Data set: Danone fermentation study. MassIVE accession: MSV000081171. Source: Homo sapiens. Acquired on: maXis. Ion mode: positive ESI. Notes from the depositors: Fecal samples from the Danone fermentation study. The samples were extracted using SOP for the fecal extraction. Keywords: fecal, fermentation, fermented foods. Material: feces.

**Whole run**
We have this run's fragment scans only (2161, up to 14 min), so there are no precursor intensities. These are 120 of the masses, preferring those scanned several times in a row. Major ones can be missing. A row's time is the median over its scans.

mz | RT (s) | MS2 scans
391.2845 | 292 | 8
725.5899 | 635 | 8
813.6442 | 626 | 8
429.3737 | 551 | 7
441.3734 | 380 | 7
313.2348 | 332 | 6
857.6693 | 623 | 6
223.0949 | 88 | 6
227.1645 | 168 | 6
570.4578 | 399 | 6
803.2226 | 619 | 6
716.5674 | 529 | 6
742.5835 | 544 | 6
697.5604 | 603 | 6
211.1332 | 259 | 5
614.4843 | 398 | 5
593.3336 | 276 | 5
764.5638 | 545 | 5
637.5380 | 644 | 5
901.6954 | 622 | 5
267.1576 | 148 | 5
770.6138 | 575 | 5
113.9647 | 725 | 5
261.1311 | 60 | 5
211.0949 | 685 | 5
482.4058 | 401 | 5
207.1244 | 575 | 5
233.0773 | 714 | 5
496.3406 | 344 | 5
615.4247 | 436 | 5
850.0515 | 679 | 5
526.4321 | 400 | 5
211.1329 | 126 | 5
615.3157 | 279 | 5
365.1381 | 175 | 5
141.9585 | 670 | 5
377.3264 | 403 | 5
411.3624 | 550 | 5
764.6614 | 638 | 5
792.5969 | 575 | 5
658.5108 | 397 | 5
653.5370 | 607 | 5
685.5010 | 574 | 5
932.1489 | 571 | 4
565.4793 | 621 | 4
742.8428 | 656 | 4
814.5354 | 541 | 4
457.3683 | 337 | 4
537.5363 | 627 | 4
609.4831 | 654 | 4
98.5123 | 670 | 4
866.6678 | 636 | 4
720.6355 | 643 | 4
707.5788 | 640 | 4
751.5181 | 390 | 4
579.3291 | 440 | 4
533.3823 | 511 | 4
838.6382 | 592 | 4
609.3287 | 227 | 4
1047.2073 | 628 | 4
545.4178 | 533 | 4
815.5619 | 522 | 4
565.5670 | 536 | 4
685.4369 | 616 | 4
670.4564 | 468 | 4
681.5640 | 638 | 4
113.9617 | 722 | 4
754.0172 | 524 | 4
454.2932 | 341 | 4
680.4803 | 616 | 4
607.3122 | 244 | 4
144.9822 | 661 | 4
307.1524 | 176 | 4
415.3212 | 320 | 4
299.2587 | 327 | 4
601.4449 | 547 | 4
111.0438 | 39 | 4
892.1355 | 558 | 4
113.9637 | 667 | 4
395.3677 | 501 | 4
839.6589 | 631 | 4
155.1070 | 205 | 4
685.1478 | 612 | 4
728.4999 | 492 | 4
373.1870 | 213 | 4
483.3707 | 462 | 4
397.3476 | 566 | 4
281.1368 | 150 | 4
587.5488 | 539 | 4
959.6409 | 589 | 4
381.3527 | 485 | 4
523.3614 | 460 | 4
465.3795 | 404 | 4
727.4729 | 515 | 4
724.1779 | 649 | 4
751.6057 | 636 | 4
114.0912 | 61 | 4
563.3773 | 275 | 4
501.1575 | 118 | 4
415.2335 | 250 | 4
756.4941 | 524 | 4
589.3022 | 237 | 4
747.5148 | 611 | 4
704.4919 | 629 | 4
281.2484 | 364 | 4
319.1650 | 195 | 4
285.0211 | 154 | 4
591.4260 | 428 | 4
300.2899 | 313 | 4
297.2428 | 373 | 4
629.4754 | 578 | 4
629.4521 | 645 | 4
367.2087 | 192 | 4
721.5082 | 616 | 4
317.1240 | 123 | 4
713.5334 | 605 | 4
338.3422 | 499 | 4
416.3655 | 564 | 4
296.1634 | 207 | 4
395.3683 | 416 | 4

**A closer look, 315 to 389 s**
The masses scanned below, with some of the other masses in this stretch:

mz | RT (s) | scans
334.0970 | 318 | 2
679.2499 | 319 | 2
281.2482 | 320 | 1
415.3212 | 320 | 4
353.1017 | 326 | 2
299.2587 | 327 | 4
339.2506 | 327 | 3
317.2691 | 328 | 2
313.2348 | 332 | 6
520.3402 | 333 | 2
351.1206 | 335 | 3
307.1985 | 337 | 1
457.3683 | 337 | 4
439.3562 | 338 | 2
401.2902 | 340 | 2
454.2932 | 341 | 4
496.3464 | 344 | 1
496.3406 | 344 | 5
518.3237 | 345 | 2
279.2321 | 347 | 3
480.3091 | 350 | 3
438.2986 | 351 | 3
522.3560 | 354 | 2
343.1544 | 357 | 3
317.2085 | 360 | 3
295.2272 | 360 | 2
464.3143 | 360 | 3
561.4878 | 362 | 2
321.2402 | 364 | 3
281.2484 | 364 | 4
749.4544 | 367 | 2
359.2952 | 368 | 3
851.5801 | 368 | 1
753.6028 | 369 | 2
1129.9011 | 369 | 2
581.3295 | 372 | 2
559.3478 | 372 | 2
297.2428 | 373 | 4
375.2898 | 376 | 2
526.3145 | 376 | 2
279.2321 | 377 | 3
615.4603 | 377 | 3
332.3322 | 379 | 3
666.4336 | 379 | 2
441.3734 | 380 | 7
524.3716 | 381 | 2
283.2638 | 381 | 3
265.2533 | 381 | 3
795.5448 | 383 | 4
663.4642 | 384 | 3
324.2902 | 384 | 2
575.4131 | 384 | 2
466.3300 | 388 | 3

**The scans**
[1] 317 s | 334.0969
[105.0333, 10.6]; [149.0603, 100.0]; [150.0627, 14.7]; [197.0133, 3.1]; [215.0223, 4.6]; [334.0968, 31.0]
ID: Unknown.

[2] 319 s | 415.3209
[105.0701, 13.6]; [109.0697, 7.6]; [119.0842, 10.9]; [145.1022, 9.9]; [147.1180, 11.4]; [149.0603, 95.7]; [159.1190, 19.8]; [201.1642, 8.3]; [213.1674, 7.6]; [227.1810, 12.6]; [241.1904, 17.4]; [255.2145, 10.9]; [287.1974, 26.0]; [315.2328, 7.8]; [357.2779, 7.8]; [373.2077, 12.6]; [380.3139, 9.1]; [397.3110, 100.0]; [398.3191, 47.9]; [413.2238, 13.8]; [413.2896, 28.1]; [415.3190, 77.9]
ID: Composition C27H43O3+; not identified further.
Assigned peaks:
- 415.3190 C27H43O3+ (precursor)
- 398.3191 C27H42O2+•
- 397.3110 C27H41O2+ (loss of H2O)
- 357.2779 C24H37O2+ (loss of C3H6O)
- 315.2328 C21H31O2+ (loss of C6H12O)
- 201.1642 C15H21+
- 149.0603 C9H9O2+
- 147.1180 C11H15+
- 145.1022 C11H13+
- 105.0701 C8H9+

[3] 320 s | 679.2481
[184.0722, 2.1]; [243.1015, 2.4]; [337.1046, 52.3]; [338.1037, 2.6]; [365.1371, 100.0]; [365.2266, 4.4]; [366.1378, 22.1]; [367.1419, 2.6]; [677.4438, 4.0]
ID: Ranked ion formulas (unconfirmed): C27H43N4O14S+, score 0.14; C33H40N2NaO12+, score 0.11.

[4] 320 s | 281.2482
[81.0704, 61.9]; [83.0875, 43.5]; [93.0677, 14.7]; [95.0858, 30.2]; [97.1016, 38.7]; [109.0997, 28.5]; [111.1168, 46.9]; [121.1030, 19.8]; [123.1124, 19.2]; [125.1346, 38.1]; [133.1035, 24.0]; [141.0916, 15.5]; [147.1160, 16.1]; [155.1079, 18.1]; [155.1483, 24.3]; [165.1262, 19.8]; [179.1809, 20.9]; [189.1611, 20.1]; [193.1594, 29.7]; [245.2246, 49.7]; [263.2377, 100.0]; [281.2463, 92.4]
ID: Precursor loses H2O to 263.2377. Fragments with one fitting formula: 141.0916 C8H13O2+, 111.1168 C8H15+, 97.1016 C7H13+, 95.0858 C7H11+, 81.0704 C6H9+.

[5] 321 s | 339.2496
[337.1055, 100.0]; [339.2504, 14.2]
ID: Best ion formula, uncertain: C18H36NaO4+. A better scan would help confirm this. Some main peaks are unassigned, so the spectrum may be mixed.

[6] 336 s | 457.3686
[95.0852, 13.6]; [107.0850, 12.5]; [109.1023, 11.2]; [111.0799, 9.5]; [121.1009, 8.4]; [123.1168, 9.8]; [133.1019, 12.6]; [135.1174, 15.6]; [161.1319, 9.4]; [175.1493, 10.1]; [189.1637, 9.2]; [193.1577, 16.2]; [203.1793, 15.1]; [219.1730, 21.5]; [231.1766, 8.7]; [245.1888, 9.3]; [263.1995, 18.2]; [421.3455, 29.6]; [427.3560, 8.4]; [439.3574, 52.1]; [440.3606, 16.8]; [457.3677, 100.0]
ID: C30H49O3+; most likely C30H48O3 as [M+H]+. No structure assigned.
Assigned peaks:
- 457.3677 C30H49O3+ (precursor)
- 439.3574 C30H47O2+ (loss of H2O)
- 427.3560 C29H47O2+ (loss of CH2O)
- 421.3455 C30H45O+ (loss of 2 H2O)
- 203.1793 C15H23+
- 189.1637 C14H21+
- 175.1493 C13H19+
- 161.1319 C12H17+
- 135.1174 C10H15+
- 133.1019 C10H13+
- 123.1168 C9H15+
- 121.1009 C9H13+
- 111.0799 C7H11O+
- 109.1023 C8H13+
- 107.0850 C8H11+
- 95.0852 C7H11+

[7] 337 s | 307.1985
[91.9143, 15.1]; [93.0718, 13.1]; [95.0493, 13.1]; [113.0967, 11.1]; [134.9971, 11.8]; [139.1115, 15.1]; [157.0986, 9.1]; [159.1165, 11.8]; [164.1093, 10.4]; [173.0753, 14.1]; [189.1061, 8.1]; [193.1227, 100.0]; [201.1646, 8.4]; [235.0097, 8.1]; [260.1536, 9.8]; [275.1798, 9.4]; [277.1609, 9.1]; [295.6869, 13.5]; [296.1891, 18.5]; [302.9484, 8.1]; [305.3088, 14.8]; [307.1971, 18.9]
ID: Fragments with one fitting formula: 113.0967 C7H13O+, 95.0493 C6H7O+.

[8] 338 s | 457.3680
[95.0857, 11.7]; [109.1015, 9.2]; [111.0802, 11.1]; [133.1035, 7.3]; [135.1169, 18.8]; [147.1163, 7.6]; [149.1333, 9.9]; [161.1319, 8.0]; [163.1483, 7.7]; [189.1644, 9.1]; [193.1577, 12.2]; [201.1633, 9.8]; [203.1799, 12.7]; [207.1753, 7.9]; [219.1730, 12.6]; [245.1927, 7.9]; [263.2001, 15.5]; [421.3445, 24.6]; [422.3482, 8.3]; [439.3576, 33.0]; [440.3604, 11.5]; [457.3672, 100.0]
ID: C30H49O3+; most likely C30H48O3 as [M+H]+. No structure assigned.
Assigned peaks:
- 457.3672 C30H49O3+ (precursor)
- 439.3576 C30H47O2+ (loss of H2O)
- 263.2001 C17H27O2+ (loss of C13H22O)
- 207.1753 C14H23O+
- 203.1799 C15H23+
- 201.1633 C15H21+
- 189.1644 C14H21+
- 163.1483 C12H19+
- 161.1319 C12H17+
- 149.1333 C11H17+
- 147.1163 C11H15+
- 135.1169 C10H15+
- 111.0802 C7H11O+
- 109.1015 C8H13+
- 95.0857 C7H11+

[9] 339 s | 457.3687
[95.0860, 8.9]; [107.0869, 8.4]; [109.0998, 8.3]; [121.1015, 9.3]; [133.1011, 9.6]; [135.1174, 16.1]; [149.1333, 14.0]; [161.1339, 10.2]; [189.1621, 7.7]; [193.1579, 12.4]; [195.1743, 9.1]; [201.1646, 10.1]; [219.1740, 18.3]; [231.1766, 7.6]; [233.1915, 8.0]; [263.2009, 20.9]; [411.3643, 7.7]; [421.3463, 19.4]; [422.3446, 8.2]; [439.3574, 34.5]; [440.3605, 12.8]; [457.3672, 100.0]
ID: C30H49O3+; most likely C30H48O3 as [M+H]+. No structure assigned.
Assigned peaks:
- 457.3672 C30H49O3+ (precursor)
- 439.3574 C30H47O2+ (loss of H2O)
- 421.3463 C30H45O+ (loss of 2 H2O)
- 411.3643 C29H47O+ (loss of CH2O2)
- 263.2009 C17H27O2+ (loss of C13H22O)
- 233.1915 C16H25O+
- 219.1740 C15H23O+
- 201.1646 C15H21+
- 195.1743 C13H23O+
- 149.1333 C11H17+
- 135.1174 C10H15+
- 133.1011 C10H13+
- 121.1015 C9H13+
- 95.0860 C7H11+

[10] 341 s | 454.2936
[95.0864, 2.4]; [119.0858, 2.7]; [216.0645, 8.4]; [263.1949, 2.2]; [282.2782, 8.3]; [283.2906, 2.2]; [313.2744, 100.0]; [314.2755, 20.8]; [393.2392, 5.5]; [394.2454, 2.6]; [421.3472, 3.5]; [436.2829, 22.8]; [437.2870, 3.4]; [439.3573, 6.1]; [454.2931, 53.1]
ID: Lipid: LPE 16:0 (C21H44NO7P, [M+H]+).
Assigned peaks:
- 454.2931 C21H45NO7P+ (precursor)
- 436.2829 C21H43NO6P+ (loss of H2O)
- 393.2392 C19H38O6P+ (loss of C2H7NO)
- 313.2744 C19H37O3+ (loss of C2H8NO4P)
- 216.0645 C5H15NO6P+

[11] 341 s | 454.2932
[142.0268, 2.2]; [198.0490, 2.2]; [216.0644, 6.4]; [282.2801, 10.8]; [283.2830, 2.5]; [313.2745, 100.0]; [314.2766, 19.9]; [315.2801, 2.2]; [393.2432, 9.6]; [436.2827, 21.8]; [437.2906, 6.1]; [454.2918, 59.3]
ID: lysophosphatidylethanolamine; LPE 16:0; C21H44NO7P; [M+H]+. The spectrum gives chain length, not branching or attachment site.
Assigned peaks:
- 454.2918 C21H45NO7P+ (precursor)
- 436.2827 C21H43NO6P+ (loss of H2O)
- 313.2745 C19H37O3+ (loss of C2H8NO4P)
- 282.2801 C18H36NO+ (loss of C3H9O6P)
- 216.0644 C5H15NO6P+

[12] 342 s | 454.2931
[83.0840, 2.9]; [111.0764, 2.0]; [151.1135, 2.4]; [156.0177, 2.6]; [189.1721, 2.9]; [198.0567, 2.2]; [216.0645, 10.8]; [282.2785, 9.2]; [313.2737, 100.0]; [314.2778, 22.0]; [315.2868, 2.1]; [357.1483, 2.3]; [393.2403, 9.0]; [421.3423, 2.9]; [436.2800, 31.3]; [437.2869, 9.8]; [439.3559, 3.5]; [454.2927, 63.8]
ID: lysophosphatidylethanolamine; LPE 16:0; C21H44NO7P; [M+H]+. The spectrum gives chain length, not branching or attachment site.
Assigned peaks:
- 454.2927 C21H45NO7P+ (precursor)
- 393.2403 C19H38O6P+ (loss of C2H7NO)
- 313.2737 C19H37O3+ (loss of C2H8NO4P)
- 282.2785 C18H36NO+ (loss of C3H9O6P)
- 216.0645 C5H15NO6P+

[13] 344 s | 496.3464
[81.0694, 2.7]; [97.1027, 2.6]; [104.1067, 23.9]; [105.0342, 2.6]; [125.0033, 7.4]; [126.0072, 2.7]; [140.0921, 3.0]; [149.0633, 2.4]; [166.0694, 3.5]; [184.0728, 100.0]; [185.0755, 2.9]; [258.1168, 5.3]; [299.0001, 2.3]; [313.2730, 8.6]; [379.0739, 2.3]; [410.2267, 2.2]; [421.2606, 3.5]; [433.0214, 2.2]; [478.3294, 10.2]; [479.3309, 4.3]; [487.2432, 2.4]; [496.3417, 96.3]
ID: Fragments with one fitting formula: 104.1067 C5H14NO+. Possible markers: 104.1067 (choline). Ranked ion formulas (unconfirmed): C28H50NO4S+, score 0.20.

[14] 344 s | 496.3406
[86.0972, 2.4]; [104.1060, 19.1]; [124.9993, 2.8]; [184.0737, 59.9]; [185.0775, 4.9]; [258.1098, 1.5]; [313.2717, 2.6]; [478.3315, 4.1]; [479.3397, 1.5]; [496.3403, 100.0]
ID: Level 3: LPC 16:0 | C24H50NO7P | [M+H]+.
Assigned peaks:
- 496.3403 C24H51NO7P+ (precursor)
- 478.3315 C24H49NO6P+ (loss of H2O)
- 184.0737 C5H15NO4P+
- 124.9993 C2H6O4P+
- 86.0972 C5H12N+

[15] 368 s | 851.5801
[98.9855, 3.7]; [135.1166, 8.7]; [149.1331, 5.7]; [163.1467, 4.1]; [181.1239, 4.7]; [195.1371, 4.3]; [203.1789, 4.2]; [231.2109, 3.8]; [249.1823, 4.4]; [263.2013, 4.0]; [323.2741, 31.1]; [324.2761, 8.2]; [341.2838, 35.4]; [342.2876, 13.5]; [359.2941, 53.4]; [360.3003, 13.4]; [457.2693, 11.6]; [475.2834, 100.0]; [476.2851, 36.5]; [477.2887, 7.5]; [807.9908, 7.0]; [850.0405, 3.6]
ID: Fragments with one fitting formula: 149.1331 C11H17+, 135.1166 C10H15+.

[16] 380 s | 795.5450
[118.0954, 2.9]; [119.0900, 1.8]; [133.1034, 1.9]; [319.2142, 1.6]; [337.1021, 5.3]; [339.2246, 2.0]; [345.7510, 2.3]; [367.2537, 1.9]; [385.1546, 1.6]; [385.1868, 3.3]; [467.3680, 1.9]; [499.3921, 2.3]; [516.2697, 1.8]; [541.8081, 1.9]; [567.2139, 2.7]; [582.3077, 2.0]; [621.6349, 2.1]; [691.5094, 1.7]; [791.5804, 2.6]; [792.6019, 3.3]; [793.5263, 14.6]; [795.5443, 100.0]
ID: Best ion formula, uncertain: C39H80NaO14+. Another ion of the same compound would help confirm this.

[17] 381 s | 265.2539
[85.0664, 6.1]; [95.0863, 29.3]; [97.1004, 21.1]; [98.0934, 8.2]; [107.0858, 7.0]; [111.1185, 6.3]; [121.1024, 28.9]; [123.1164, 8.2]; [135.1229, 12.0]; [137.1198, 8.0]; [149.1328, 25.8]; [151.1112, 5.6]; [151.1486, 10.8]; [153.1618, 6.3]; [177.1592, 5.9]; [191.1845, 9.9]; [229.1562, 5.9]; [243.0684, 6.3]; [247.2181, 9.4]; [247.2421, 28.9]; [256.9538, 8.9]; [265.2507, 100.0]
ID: Fragments with one fitting formula: 151.1486 C11H19+, 149.1328 C11H17+, 123.1164 C9H15+, 107.0858 C8H11+, 95.0863 C7H11+.

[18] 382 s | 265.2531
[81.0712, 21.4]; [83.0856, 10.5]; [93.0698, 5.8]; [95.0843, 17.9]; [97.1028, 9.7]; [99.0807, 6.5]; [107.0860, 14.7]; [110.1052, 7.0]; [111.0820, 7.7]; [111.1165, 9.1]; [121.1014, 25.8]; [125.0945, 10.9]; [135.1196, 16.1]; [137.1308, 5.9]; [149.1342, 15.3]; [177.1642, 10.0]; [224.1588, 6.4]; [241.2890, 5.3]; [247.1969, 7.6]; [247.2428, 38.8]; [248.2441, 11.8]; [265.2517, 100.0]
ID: Composition C18H33O+; not identified further.

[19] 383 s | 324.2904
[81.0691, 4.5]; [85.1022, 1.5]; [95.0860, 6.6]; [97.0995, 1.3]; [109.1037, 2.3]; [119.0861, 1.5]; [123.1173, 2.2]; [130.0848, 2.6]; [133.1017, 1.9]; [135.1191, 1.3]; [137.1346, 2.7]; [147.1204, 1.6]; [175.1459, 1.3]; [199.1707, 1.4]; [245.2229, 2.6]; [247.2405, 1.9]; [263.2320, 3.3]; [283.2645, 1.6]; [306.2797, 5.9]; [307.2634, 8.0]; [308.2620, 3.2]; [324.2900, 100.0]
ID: Composition C20H38NO2+; not identified further. A better scan would help confirm this.
Assigned peaks:
- 324.2900 C20H38NO2+ (precursor)
- 307.2634 C20H35O2+ (loss of NH3)
- 306.2797 C20H36NO+ (loss of H2O)
- 283.2645 C18H35O2+ (loss of C2H3N)
- 133.1017 C10H13+
- 123.1173 C9H15+
- 119.0861 C9H11+
- 95.0860 C7H11+
- 85.1022 C6H13+
- 81.0691 C6H9+

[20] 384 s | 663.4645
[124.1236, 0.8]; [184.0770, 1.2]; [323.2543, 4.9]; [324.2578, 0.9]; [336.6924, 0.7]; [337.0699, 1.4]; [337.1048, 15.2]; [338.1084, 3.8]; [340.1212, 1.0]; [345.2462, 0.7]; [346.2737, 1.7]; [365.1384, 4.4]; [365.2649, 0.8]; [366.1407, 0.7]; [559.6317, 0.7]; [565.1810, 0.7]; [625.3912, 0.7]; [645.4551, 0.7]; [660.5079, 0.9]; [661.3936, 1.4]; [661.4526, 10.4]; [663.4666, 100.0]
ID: Best ion formula, uncertain: C33H68NaO11+. Another ion of the same compound would help confirm this.

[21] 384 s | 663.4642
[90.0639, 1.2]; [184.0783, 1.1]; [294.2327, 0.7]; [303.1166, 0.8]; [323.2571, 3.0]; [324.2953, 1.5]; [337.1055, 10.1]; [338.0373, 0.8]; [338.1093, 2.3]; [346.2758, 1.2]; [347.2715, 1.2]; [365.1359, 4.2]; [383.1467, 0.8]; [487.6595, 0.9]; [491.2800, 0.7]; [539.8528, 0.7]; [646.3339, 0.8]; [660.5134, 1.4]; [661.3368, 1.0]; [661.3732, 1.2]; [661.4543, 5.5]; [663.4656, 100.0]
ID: Best ion formula, uncertain: C33H68NaO11+. Another ion of the same compound would help confirm this.

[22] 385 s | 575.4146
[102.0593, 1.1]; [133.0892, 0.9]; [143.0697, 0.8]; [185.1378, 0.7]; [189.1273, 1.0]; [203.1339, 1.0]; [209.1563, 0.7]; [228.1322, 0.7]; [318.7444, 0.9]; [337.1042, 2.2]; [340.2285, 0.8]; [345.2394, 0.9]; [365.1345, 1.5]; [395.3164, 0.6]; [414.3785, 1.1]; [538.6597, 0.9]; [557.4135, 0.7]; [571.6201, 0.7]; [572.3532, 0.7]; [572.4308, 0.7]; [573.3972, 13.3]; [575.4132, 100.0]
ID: Best ion formula, uncertain: C29H60NaO9+. Another ion of the same compound would help confirm this.

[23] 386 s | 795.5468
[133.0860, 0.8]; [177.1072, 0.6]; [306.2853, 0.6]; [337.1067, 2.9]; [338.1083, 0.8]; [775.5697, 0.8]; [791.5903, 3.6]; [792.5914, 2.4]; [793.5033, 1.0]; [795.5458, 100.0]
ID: Best ion formula, uncertain: C39H80NaO14+. Another ion of the same compound would help confirm this.

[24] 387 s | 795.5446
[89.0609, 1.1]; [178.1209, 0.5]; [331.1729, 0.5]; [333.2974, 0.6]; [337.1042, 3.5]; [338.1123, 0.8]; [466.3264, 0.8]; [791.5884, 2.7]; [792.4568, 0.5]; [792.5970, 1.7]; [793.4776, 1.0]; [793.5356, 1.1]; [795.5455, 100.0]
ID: Best ion formula, uncertain: C39H80NaO14+. Another ion of the same compound would help confirm this.

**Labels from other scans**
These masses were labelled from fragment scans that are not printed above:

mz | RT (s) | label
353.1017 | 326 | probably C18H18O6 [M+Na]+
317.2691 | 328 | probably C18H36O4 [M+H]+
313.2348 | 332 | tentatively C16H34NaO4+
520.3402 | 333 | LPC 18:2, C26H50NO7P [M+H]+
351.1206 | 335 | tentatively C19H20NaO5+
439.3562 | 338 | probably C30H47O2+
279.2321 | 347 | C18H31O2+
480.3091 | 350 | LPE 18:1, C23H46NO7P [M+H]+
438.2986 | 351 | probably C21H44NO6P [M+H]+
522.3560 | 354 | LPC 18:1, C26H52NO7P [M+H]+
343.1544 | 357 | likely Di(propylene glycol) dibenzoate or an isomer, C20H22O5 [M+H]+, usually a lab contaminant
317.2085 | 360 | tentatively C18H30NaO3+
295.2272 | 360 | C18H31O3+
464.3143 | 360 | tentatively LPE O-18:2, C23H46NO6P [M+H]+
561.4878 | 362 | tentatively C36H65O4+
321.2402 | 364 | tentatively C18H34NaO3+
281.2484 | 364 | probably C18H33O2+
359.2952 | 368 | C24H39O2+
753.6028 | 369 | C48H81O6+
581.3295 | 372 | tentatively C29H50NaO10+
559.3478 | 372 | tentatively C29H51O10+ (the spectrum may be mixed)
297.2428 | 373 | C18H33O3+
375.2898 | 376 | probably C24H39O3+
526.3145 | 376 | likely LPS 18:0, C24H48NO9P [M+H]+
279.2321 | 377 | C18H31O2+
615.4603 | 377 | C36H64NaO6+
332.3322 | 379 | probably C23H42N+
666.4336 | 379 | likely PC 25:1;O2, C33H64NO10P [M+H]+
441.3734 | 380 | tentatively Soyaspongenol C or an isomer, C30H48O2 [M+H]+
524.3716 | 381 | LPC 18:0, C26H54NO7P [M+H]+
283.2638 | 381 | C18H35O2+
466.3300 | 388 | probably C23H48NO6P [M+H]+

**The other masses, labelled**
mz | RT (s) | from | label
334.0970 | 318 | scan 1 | unlabelled
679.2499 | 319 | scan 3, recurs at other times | unlabelled (perhaps background, or a peak's tail)
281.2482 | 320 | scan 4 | unlabelled
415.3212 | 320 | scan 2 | C27H43O3+
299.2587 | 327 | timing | probably [M+H-H2O]+ of the molecule that gives 317.2691 (C18H36O4)
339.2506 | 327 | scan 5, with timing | probably [M+Na]+ of the molecule that gives 317.2691 (C18H36O4)
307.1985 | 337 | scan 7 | unlabelled
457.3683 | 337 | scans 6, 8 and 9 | probably C30H48O3 [M+H]+
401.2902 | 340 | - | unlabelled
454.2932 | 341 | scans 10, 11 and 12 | LPE 16:0, C21H44NO7P [M+H]+
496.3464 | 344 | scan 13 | unlabelled
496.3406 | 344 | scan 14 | LPC 16:0, C24H50NO7P [M+H]+
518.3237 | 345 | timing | probably [M+Na]+ of the molecule that gives 496.3406 (LPC 16:0)
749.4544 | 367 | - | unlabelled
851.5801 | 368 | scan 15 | unlabelled
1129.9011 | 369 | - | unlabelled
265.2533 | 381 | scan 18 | probably C18H33O+
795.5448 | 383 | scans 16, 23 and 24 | tentatively C39H80NaO14+
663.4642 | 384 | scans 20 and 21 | tentatively C33H68NaO11+
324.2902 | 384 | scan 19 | probably C20H38NO2+
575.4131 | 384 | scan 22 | tentatively C29H60NaO9+

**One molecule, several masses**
- At 328 s, 3 masses probably come from one molecule, C18H36O4: 317.2691 [M+H]+, 339.2506 [M+Na]+ and 299.2587 [M+H-H2O]+.
- At 344 s, 2 masses probably come from one molecule, LPC 16:0 (C24H50NO7P): 496.3406 [M+H]+ and 518.3237 [M+Na]+.